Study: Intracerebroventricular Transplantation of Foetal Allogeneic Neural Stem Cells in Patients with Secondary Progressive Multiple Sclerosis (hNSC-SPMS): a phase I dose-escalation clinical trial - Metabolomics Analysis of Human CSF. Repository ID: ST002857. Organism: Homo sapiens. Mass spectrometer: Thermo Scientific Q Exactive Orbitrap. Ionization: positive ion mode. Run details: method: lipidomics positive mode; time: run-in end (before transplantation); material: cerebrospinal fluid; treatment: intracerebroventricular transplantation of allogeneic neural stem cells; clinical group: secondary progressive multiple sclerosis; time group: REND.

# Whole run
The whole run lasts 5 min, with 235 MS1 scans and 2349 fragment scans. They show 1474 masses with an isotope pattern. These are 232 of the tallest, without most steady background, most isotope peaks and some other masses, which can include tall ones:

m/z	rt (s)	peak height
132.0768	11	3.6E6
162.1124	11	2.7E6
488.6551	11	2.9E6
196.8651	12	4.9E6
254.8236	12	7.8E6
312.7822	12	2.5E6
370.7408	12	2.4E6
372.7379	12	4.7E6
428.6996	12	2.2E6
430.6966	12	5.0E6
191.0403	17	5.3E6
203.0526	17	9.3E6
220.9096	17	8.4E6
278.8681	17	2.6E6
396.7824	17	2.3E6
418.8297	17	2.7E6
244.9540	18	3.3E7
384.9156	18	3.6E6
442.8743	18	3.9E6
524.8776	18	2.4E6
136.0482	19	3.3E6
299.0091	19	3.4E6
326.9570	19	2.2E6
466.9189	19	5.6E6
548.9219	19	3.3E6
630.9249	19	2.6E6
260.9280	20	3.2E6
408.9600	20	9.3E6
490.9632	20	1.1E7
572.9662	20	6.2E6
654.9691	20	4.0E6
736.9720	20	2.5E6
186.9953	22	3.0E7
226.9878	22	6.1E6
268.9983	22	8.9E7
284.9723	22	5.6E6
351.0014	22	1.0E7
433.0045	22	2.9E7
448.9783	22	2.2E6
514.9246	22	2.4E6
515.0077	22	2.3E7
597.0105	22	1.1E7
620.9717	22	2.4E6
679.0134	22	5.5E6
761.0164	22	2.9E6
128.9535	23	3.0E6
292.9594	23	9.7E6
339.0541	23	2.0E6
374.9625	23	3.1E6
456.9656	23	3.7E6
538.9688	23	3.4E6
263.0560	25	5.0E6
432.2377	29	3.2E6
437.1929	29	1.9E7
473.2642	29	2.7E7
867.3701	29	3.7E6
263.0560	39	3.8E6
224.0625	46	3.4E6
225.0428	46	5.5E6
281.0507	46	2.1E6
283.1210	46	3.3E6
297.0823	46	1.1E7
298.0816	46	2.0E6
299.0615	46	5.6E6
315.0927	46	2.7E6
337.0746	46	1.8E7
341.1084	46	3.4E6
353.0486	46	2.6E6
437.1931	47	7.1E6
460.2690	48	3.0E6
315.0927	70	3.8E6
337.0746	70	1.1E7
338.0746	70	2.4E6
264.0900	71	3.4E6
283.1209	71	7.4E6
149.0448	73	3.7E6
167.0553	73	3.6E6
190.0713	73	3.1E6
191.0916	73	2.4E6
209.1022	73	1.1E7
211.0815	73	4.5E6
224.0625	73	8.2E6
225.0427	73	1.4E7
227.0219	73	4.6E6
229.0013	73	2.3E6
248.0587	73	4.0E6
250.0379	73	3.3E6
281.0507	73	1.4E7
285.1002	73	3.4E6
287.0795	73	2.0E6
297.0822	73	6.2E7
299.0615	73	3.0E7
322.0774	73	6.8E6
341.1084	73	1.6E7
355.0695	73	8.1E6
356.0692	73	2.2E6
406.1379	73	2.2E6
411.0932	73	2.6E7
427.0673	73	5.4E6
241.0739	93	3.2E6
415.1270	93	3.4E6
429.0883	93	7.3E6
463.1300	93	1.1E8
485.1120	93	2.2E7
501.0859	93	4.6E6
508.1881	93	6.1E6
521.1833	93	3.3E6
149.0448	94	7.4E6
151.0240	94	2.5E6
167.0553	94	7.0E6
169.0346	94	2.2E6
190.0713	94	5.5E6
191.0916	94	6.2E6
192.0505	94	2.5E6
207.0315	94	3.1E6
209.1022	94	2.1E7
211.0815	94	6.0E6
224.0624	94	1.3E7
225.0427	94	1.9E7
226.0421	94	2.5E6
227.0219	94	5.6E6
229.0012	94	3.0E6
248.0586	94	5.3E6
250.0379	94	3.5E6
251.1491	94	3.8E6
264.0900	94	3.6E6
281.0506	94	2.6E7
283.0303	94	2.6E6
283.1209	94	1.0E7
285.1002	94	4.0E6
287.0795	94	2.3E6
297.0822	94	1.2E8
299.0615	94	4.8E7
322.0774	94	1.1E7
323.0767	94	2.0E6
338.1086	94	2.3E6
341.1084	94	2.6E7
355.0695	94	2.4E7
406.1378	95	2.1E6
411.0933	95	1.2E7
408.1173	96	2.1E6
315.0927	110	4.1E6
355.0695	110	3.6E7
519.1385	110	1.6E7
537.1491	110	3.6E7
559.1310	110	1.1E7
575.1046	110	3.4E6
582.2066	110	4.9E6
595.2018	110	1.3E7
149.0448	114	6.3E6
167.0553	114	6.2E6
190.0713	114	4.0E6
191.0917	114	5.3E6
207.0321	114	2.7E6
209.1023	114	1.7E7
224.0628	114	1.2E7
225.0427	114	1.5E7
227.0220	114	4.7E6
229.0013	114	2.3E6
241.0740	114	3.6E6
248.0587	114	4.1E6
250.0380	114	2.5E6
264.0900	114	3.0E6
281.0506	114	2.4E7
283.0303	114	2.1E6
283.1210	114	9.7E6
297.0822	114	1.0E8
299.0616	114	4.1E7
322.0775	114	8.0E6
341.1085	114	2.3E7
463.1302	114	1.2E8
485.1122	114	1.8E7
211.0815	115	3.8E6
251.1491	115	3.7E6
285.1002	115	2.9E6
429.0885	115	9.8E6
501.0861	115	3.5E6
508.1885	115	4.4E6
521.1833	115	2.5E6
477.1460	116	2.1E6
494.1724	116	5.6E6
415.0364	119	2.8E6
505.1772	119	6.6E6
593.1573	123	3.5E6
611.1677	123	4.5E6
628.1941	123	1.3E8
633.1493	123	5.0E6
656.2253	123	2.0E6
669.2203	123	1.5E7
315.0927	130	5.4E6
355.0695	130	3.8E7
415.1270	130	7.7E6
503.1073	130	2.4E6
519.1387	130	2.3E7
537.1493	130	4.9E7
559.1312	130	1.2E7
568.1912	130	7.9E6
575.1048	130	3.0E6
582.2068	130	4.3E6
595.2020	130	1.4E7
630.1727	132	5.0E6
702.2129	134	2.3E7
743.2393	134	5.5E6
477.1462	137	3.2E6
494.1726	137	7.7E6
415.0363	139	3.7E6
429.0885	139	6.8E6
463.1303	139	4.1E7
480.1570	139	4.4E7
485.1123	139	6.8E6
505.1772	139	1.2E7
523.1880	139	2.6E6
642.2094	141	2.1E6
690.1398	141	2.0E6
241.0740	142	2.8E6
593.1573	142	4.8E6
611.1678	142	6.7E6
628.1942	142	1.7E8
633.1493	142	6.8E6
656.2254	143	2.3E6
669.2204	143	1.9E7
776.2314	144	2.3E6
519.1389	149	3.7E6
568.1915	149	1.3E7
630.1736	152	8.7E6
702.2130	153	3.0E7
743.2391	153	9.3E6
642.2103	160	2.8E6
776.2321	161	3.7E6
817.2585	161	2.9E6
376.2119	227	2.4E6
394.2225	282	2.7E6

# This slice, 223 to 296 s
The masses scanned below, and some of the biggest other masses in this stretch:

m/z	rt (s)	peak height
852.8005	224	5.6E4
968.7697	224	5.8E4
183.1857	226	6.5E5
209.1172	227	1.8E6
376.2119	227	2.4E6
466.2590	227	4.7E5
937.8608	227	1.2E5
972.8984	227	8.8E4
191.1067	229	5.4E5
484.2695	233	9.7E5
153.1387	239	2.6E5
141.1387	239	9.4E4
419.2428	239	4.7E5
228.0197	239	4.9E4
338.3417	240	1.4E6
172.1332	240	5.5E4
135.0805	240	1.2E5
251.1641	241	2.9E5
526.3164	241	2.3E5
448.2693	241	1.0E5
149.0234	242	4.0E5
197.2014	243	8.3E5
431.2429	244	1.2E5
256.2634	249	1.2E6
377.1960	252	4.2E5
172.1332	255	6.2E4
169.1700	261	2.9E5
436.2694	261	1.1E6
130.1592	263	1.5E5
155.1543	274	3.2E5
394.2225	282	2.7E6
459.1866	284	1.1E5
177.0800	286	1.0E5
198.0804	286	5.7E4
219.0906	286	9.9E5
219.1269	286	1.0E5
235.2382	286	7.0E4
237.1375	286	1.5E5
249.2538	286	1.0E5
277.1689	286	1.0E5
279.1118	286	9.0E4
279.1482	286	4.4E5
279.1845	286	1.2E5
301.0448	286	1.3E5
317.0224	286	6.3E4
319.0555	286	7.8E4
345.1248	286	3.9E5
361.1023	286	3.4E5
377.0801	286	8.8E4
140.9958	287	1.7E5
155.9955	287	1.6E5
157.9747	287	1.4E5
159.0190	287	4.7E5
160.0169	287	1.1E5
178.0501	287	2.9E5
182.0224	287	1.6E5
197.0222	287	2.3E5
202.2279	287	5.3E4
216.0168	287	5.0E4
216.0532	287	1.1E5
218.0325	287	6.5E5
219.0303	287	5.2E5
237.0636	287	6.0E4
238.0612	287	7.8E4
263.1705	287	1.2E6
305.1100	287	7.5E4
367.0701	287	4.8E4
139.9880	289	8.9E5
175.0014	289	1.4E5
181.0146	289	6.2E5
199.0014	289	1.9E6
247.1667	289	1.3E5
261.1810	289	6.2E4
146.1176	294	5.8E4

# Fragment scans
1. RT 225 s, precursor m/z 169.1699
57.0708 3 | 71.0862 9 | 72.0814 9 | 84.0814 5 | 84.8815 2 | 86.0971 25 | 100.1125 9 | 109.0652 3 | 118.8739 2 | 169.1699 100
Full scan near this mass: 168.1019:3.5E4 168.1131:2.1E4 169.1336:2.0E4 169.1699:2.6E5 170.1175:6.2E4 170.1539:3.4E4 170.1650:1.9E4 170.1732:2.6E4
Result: The ion is C10H21N2+.
Peak assignments: m/z 169.1699 precursor; m/z 100.1125 C6H14N+; m/z 86.0971 C5H12N+; m/z 84.0814 C5H10N+; m/z 72.0814 C4H10N+; m/z 71.0862 C5H11+; m/z 57.0708 C4H9+

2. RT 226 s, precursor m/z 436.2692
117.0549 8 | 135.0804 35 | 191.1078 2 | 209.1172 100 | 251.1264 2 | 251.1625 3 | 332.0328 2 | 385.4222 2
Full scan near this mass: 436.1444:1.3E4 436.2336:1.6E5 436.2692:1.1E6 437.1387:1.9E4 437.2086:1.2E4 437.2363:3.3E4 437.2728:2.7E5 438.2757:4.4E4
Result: [M+NH4]+ of C24H34O6, probably CC(C)OCC(O)COc1ccc(C(C)(C)c2ccc(OCC(O)CO)cc2)cc1. Likely class: Benzene and substituted derivatives.
Peak assignments: m/z 209.1172 C12H17O3+; m/z 135.0804 C9H11O+; m/z 117.0549 C5H9O3+
Structure candidates for C24H34O6 [M+NH4]+, most likely first: CC(C)OCC(O)COc1ccc(C(C)(C)c2ccc(OCC(O)CO)cc2)cc1, p=78%; none of these, p=22%

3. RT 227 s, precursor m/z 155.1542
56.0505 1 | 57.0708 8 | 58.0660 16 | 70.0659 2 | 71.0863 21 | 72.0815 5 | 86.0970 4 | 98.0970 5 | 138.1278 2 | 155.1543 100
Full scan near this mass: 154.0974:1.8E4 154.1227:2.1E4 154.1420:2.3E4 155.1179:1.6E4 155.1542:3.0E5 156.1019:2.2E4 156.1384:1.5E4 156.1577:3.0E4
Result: Ion C9H19N2+, likely [M+H]+ of C9H18N2; structure open.
Peak assignments: m/z 155.1543 precursor; m/z 138.1278 C9H16N+; m/z 98.0970 C6H12N+; m/z 86.0970 C5H12N+; m/z 72.0815 C4H10N+; m/z 71.0863 C5H11+; m/z 70.0659 C4H8N+; m/z 58.0660 C3H8N+; m/z 57.0708 C4H9+; m/z 56.0505 C3H6N+

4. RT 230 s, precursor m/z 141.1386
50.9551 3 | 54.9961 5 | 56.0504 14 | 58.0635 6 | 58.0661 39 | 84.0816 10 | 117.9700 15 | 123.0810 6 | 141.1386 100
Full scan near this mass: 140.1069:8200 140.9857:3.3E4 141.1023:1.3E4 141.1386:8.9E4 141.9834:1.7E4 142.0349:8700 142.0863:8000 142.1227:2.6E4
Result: The ion is C8H17N2+.
Peak assignments: m/z 141.1386 precursor; m/z 84.0816 C5H10N+; m/z 58.0661 C3H8N+; m/z 56.0504 C3H6N+

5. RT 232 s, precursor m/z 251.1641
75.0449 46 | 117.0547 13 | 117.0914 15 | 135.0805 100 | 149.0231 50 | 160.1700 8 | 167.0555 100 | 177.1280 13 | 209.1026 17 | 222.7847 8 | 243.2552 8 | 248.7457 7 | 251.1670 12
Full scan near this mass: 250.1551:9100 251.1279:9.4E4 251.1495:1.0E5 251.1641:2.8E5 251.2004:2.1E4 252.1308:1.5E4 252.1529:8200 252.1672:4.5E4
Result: Best ion formula, uncertain: C15H23O3+.
Peak assignments: m/z 251.1670 precursor; m/z 177.1280 C12H17O+; m/z 135.0805 C9H11O+; m/z 117.0914 C6H13O2+; m/z 117.0547 C5H9O3+; m/z 75.0449 C3H7O2+

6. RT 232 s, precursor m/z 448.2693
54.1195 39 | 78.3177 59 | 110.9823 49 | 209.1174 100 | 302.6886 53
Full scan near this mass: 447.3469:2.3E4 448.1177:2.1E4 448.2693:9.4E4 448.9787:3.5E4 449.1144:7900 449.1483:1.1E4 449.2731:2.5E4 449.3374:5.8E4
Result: Best ion formula, uncertain: C25H38NO6+. Much of the strong signal is not assigned to this ion.

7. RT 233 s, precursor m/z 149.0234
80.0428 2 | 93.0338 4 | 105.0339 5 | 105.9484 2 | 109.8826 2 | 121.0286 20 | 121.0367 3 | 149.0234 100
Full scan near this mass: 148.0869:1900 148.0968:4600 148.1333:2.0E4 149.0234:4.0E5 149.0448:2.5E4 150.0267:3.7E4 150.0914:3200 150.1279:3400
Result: The ion is C8H5O3+. May be an in-source fragment.
Peak assignments: m/z 149.0234 precursor; m/z 121.0286 C7H5O2+; m/z 105.0339 C7H5O+; m/z 93.0338 C6H5O+

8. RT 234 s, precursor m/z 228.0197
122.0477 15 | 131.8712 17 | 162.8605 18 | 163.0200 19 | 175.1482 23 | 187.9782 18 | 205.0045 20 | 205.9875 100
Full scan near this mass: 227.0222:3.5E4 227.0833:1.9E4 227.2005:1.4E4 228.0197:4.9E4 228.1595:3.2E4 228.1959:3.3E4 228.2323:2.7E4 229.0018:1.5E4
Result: Reads as chromium adduct ion (CrC6H12N2O4+). The spectrum may be mixed.

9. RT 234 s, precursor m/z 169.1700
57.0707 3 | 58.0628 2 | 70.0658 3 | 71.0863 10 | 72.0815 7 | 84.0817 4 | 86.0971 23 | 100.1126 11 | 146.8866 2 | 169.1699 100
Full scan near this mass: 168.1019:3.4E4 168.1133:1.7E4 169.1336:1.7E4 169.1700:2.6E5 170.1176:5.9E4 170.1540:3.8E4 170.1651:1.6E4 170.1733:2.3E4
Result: The ion is C10H21N2+.
Peak assignments: m/z 169.1699 precursor; m/z 100.1126 C6H14N+; m/z 86.0971 C5H12N+; m/z 84.0817 C5H10N+; m/z 72.0815 C4H10N+; m/z 71.0863 C5H11+; m/z 70.0658 C4H8N+; m/z 57.0707 C4H9+

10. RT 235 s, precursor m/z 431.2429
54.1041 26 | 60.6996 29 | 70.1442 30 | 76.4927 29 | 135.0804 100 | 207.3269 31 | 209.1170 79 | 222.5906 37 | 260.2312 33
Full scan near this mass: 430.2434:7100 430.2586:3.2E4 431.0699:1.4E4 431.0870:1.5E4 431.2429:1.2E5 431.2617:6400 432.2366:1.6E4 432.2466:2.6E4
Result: Best ion formula, uncertain: C25H35O6+. Much of the strong signal is not assigned to this ion.

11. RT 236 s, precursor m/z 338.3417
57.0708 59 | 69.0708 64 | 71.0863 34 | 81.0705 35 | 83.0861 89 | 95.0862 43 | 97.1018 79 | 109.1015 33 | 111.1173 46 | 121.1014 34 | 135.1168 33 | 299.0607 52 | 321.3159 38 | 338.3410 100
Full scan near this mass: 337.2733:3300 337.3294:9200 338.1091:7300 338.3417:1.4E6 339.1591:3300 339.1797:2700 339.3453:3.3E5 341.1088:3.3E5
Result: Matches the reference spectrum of FA 22:1 amide: C22H43NO, ion [M+H]+. Compound class: fatty acid amide.
Peak assignments: m/z 338.3410 precursor; m/z 321.3159 C22H41O+; m/z 135.1168 C10H15+; m/z 121.1014 C9H13+; m/z 111.1173 C8H15+; m/z 109.1015 C8H13+; m/z 97.1018 C7H13+; m/z 95.0862 C7H11+; m/z 83.0861 C6H11+; m/z 81.0705 C6H9+; m/z 71.0863 C5H11+; m/z 69.0708 C5H9+; m/z 57.0708 C4H9+

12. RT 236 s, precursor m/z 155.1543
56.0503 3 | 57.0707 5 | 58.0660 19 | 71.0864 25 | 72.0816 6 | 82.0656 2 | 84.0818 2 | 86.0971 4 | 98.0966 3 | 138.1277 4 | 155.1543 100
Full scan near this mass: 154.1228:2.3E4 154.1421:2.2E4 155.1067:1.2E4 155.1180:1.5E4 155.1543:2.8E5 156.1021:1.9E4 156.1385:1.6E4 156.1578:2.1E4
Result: Ion C9H19N2+, likely [M+H]+ of C9H18N2; structure open.
Peak assignments: m/z 155.1543 precursor; m/z 138.1277 C9H16N+; m/z 98.0966 C6H12N+; m/z 86.0971 C5H12N+; m/z 84.0818 C5H10N+; m/z 82.0656 C5H8N+; m/z 72.0816 C4H10N+; m/z 71.0864 C5H11+; m/z 58.0660 C3H8N+; m/z 57.0707 C4H9+; m/z 56.0503 C3H6N+

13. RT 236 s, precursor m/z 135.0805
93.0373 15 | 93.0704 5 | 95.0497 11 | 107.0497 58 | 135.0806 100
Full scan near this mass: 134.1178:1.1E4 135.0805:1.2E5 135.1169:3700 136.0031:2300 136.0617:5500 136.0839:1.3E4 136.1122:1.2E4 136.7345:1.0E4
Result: The ion is C9H11O+.
Peak assignments: m/z 135.0806 precursor; m/z 107.0497 C7H7O+; m/z 95.0497 C6H7O+; m/z 93.0704 C7H9+
Structure candidates, most likely first: 1-phenoxypropan-2-ol, CC(O)COc1ccccc1 as [M+H-H2O]+, p=15%; anol, CC=Cc1ccc(O)cc1 as [M+H]+, p=5%; none of these, p=80%

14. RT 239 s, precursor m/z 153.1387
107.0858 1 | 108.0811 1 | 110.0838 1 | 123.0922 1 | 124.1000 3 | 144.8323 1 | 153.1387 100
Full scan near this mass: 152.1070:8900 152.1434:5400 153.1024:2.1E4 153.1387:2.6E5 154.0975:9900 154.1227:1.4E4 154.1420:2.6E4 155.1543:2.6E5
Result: The ion is C9H17N2+.
Peak assignments: m/z 153.1387 precursor; m/z 123.0922 C7H11N2+; m/z 108.0811 C7H10N+; m/z 107.0858 C8H11+

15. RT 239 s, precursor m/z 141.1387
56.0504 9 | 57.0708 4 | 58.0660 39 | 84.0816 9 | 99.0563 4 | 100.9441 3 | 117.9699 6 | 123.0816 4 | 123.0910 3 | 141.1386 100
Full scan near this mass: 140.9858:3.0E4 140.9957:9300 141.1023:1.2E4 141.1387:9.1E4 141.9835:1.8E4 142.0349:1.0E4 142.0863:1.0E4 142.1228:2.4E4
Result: The ion is C8H17N2+.
Peak assignments: m/z 141.1386 precursor; m/z 84.0816 C5H10N+; m/z 58.0660 C3H8N+; m/z 57.0708 C4H9+; m/z 56.0504 C3H6N+

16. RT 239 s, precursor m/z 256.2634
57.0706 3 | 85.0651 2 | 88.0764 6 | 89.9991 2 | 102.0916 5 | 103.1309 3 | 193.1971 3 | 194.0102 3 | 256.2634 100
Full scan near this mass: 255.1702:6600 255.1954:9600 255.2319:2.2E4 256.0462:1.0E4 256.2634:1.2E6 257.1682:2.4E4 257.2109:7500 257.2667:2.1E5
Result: The ion is C16H34NO+.
Peak assignments: m/z 256.2634 precursor; m/z 102.0916 C5H12NO+; m/z 88.0764 C4H10NO+; m/z 85.0651 C5H9O+; m/z 57.0706 C4H9+
Structure candidates for C16H33NO [M+H]+, most likely first: 4-Dodecylmorpholine, CCCCCCCCCCCCN1CCOCC1, p=24%; Palmitamide, CCCCCCCCCCCCCCCC(N)=O, p=13%; none of these, p=63%

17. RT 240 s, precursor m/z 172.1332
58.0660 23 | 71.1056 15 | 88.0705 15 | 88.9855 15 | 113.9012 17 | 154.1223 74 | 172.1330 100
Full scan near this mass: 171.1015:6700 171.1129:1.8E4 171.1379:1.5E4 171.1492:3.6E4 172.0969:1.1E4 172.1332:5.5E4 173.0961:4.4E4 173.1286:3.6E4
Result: The ion is C9H18NO2+.
Peak assignments: m/z 172.1330 precursor; m/z 154.1223 C9H16NO+; m/z 58.0660 C3H8N+

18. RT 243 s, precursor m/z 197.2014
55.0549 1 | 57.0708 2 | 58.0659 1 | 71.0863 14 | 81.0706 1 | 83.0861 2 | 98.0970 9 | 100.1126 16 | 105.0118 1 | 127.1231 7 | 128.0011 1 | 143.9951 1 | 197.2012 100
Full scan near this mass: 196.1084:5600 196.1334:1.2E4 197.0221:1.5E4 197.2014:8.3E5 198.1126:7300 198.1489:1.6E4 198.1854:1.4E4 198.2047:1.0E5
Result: The ion is C12H25N2+.
Peak assignments: m/z 197.2012 precursor; m/z 127.1231 C7H15N2+; m/z 100.1126 C6H14N+; m/z 98.0970 C6H12N+; m/z 83.0861 C6H11+; m/z 81.0706 C6H9+; m/z 71.0863 C5H11+; m/z 58.0659 C3H8N+; m/z 57.0708 C4H9+; m/z 55.0549 C4H7+

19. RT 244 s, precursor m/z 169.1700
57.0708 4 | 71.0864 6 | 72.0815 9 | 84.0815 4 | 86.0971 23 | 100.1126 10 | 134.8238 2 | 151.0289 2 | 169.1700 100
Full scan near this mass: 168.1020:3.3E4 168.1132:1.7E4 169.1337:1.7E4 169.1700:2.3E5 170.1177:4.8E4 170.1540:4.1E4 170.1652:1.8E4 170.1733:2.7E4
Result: The ion is C10H21N2+.
Peak assignments: m/z 169.1700 precursor; m/z 100.1126 C6H14N+; m/z 86.0971 C5H12N+; m/z 84.0815 C5H10N+; m/z 72.0815 C4H10N+; m/z 71.0864 C5H11+; m/z 57.0708 C4H9+

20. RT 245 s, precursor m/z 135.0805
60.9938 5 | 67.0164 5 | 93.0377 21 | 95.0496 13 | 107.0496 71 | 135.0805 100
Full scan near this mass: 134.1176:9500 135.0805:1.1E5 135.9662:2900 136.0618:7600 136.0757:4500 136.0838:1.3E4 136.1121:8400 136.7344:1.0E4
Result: The ion is C9H11O+.
Peak assignments: m/z 135.0805 precursor; m/z 107.0496 C7H7O+; m/z 95.0496 C6H7O+
Structure candidates, most likely first: 1-phenoxypropan-2-ol, CC(O)COc1ccccc1 as [M+H-H2O]+, p=15%; anol, CC=Cc1ccc(O)cc1 as [M+H]+, p=5%; none of these, p=80%

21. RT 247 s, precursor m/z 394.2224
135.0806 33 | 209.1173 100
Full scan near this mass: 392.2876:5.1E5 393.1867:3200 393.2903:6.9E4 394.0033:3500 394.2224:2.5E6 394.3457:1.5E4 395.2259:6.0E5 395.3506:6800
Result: Best structure, with high confidence: Bisphenol A bis(2,3-dihydroxypropyl) ether, CC(C)(c1ccc(OCC(O)CO)cc1)c1ccc(OCC(O)CO)cc1 (C21H28O6, [M+NH4]+). Likely class: Benzene and substituted derivatives.
Peak assignments: m/z 209.1173 C12H17O3+; m/z 135.0806 C9H11O+
Structure candidates for C21H28O6 [M+NH4]+, most likely first: Bisphenol A bis(2,3-dihydroxypropyl) ether, CC(C)(c1ccc(OCC(O)CO)cc1)c1ccc(OCC(O)CO)cc1, p=93%; none of these, p=7%

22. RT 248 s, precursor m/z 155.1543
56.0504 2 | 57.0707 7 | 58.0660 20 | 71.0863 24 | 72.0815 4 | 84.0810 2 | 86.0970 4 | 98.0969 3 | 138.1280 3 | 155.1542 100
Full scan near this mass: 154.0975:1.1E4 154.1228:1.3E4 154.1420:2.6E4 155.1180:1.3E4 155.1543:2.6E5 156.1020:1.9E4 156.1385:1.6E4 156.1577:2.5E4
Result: Ion C9H19N2+, likely [M+H]+ of C9H18N2; structure open.
Peak assignments: m/z 155.1542 precursor; m/z 138.1280 C9H16N+; m/z 98.0969 C6H12N+; m/z 86.0970 C5H12N+; m/z 84.0810 C5H10N+; m/z 72.0815 C4H10N+; m/z 71.0863 C5H11+; m/z 58.0660 C3H8N+; m/z 57.0707 C4H9+; m/z 56.0504 C3H6N+

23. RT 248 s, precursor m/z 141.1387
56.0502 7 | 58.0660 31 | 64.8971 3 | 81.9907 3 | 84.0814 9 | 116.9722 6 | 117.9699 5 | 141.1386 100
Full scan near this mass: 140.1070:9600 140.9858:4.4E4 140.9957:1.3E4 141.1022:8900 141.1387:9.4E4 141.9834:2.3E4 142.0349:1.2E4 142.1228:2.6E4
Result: The ion is C8H17N2+.
Peak assignments: m/z 141.1386 precursor; m/z 84.0814 C5H10N+; m/z 58.0660 C3H8N+; m/z 56.0502 C3H6N+

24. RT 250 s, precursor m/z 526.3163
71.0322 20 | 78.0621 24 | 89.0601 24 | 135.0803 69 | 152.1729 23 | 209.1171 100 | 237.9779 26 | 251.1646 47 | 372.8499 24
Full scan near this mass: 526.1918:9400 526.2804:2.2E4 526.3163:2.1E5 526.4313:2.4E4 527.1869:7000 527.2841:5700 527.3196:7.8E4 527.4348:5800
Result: Ion C31H44NO6+, likely [M+NH4]+ of C31H40O6; structure open. Likely class: Benzene and substituted derivatives.
Peak assignments: m/z 251.1646 C15H23O3+; m/z 209.1171 C12H17O3+; m/z 135.0803 C9H11O+

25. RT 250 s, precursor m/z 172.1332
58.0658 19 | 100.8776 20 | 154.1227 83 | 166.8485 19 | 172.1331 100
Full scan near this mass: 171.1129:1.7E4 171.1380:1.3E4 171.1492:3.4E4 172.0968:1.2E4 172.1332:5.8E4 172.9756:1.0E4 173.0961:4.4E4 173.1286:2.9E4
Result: The ion is C9H18NO2+.
Peak assignments: m/z 172.1331 precursor; m/z 154.1227 C9H16NO+; m/z 58.0658 C3H8N+

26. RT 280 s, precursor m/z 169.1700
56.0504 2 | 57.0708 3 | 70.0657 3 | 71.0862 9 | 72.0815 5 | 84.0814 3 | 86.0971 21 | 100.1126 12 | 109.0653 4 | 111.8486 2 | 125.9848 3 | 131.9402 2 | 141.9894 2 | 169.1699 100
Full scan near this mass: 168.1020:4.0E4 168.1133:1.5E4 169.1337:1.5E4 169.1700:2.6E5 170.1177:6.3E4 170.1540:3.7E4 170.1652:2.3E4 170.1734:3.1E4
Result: The ion is C10H21N2+.
Peak assignments: m/z 169.1699 precursor; m/z 100.1126 C6H14N+; m/z 86.0971 C5H12N+; m/z 84.0814 C5H10N+; m/z 72.0815 C4H10N+; m/z 71.0862 C5H11+; m/z 70.0657 C4H8N+; m/z 57.0708 C4H9+; m/z 56.0504 C3H6N+

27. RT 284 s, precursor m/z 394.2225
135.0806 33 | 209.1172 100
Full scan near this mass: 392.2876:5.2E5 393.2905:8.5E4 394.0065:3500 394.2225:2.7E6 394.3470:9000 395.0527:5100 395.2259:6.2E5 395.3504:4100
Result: Best structure, with high confidence: Bisphenol A bis(2,3-dihydroxypropyl) ether, CC(C)(c1ccc(OCC(O)CO)cc1)c1ccc(OCC(O)CO)cc1 (C21H28O6, [M+NH4]+). Likely class: Benzene and substituted derivatives.
Peak assignments: m/z 209.1172 C12H17O3+; m/z 135.0806 C9H11O+
Structure candidates for C21H28O6 [M+NH4]+, most likely first: Bisphenol A bis(2,3-dihydroxypropyl) ether, CC(C)(c1ccc(OCC(O)CO)cc1)c1ccc(OCC(O)CO)cc1, p=93%; none of these, p=7%

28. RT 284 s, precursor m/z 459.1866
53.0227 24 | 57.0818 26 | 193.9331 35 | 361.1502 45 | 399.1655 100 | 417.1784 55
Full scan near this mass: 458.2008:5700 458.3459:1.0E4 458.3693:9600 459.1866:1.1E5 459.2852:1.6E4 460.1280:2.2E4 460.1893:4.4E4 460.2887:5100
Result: Tentative formulas, best first: C21H31O11+ 0.54. If right, neutral C21H30O11, [M+H]+. Assuming C21H31O11+: fragments: 417.1784 C19H29O10+, 399.1655 C19H27O9+, 361.1502 C16H25O9+. Precursor loses C2H2O to 417.1784, C2H4O2 to 399.1655.

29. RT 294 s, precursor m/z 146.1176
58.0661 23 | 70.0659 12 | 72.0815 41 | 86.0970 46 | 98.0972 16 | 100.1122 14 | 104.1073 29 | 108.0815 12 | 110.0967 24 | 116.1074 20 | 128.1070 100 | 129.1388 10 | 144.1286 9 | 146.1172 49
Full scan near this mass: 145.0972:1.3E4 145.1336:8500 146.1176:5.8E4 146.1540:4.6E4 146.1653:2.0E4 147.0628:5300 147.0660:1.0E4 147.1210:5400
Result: The ion is C7H16NO2+.
Peak assignments: m/z 146.1172 precursor; m/z 128.1070 C7H14NO+; m/z 116.1074 C6H14NO+; m/z 110.0967 C7H12N+; m/z 104.1073 C5H14NO+; m/z 100.1122 C6H14N+; m/z 98.0972 C6H12N+; m/z 86.0970 C5H12N+; m/z 72.0815 C4H10N+; m/z 70.0659 C4H8N+; m/z 58.0661 C3H8N+

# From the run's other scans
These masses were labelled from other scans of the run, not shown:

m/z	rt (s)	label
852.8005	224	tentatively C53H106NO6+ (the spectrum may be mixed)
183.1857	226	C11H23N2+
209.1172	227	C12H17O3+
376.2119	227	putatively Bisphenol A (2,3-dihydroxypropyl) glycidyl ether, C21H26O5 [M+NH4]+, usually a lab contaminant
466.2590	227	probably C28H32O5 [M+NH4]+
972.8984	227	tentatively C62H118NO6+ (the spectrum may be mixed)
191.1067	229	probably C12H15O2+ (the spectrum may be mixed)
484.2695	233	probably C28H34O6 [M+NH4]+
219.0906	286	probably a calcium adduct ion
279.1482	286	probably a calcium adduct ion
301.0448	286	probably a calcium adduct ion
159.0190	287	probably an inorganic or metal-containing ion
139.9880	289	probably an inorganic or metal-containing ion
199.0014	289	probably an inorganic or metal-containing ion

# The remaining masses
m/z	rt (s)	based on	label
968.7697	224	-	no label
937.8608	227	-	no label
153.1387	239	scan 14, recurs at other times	C9H17N2+ (perhaps background, or a peak's tail)
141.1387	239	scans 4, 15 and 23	C8H17N2+
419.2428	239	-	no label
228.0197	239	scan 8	probably a chromium adduct ion
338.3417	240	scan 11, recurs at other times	putatively FA 22:1 amide, C22H43NO [M+H]+, usually a lab contaminant (perhaps background, or a peak's tail)
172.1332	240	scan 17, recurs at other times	C9H18NO2+ (perhaps background, or a peak's tail)
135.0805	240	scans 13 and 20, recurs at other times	C9H11O+ (perhaps background, or a peak's tail)
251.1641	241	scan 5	tentatively C15H23O3+
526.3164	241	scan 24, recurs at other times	probably C31H40O6 [M+NH4]+ (perhaps background, or a peak's tail)
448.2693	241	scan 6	tentatively C25H38NO6+ (the spectrum may be mixed)
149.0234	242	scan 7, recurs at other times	C8H5O3+ (perhaps background, or a peak's tail)
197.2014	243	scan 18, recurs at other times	C12H25N2+ (perhaps background, or a peak's tail)
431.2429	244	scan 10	tentatively C25H35O6+ (the spectrum may be mixed)
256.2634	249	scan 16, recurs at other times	C16H34NO+ (perhaps background, or a peak's tail)
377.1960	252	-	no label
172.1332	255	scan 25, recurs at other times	C9H18NO2+ (perhaps background, or a peak's tail)
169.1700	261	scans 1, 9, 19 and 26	C10H21N2+
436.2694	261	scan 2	likely CC(C)OCC(O)COc1ccc(C(C)(C)c2ccc(OCC(O)CO)cc2)cc1, C24H34O6 [M+NH4]+, usually a lab contaminant
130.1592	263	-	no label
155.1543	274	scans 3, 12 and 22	probably C9H18N2 [M+H]+
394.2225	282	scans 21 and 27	Bisphenol A bis(2,3-dihydroxypropyl) ether, C21H28O6 [M+NH4]+, usually a lab contaminant
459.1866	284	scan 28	no label
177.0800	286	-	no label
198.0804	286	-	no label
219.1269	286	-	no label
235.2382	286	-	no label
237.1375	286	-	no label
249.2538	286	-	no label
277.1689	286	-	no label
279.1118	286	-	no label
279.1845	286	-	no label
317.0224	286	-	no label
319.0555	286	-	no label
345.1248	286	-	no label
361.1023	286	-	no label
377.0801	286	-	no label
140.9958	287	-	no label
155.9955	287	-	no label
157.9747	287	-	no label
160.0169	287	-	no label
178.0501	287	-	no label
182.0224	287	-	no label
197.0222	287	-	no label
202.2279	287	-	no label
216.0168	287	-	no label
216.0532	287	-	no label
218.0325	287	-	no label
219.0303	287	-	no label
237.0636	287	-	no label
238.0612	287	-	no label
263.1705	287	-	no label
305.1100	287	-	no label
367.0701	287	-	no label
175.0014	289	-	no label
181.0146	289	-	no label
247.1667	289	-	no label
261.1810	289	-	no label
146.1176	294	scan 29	C7H16NO2+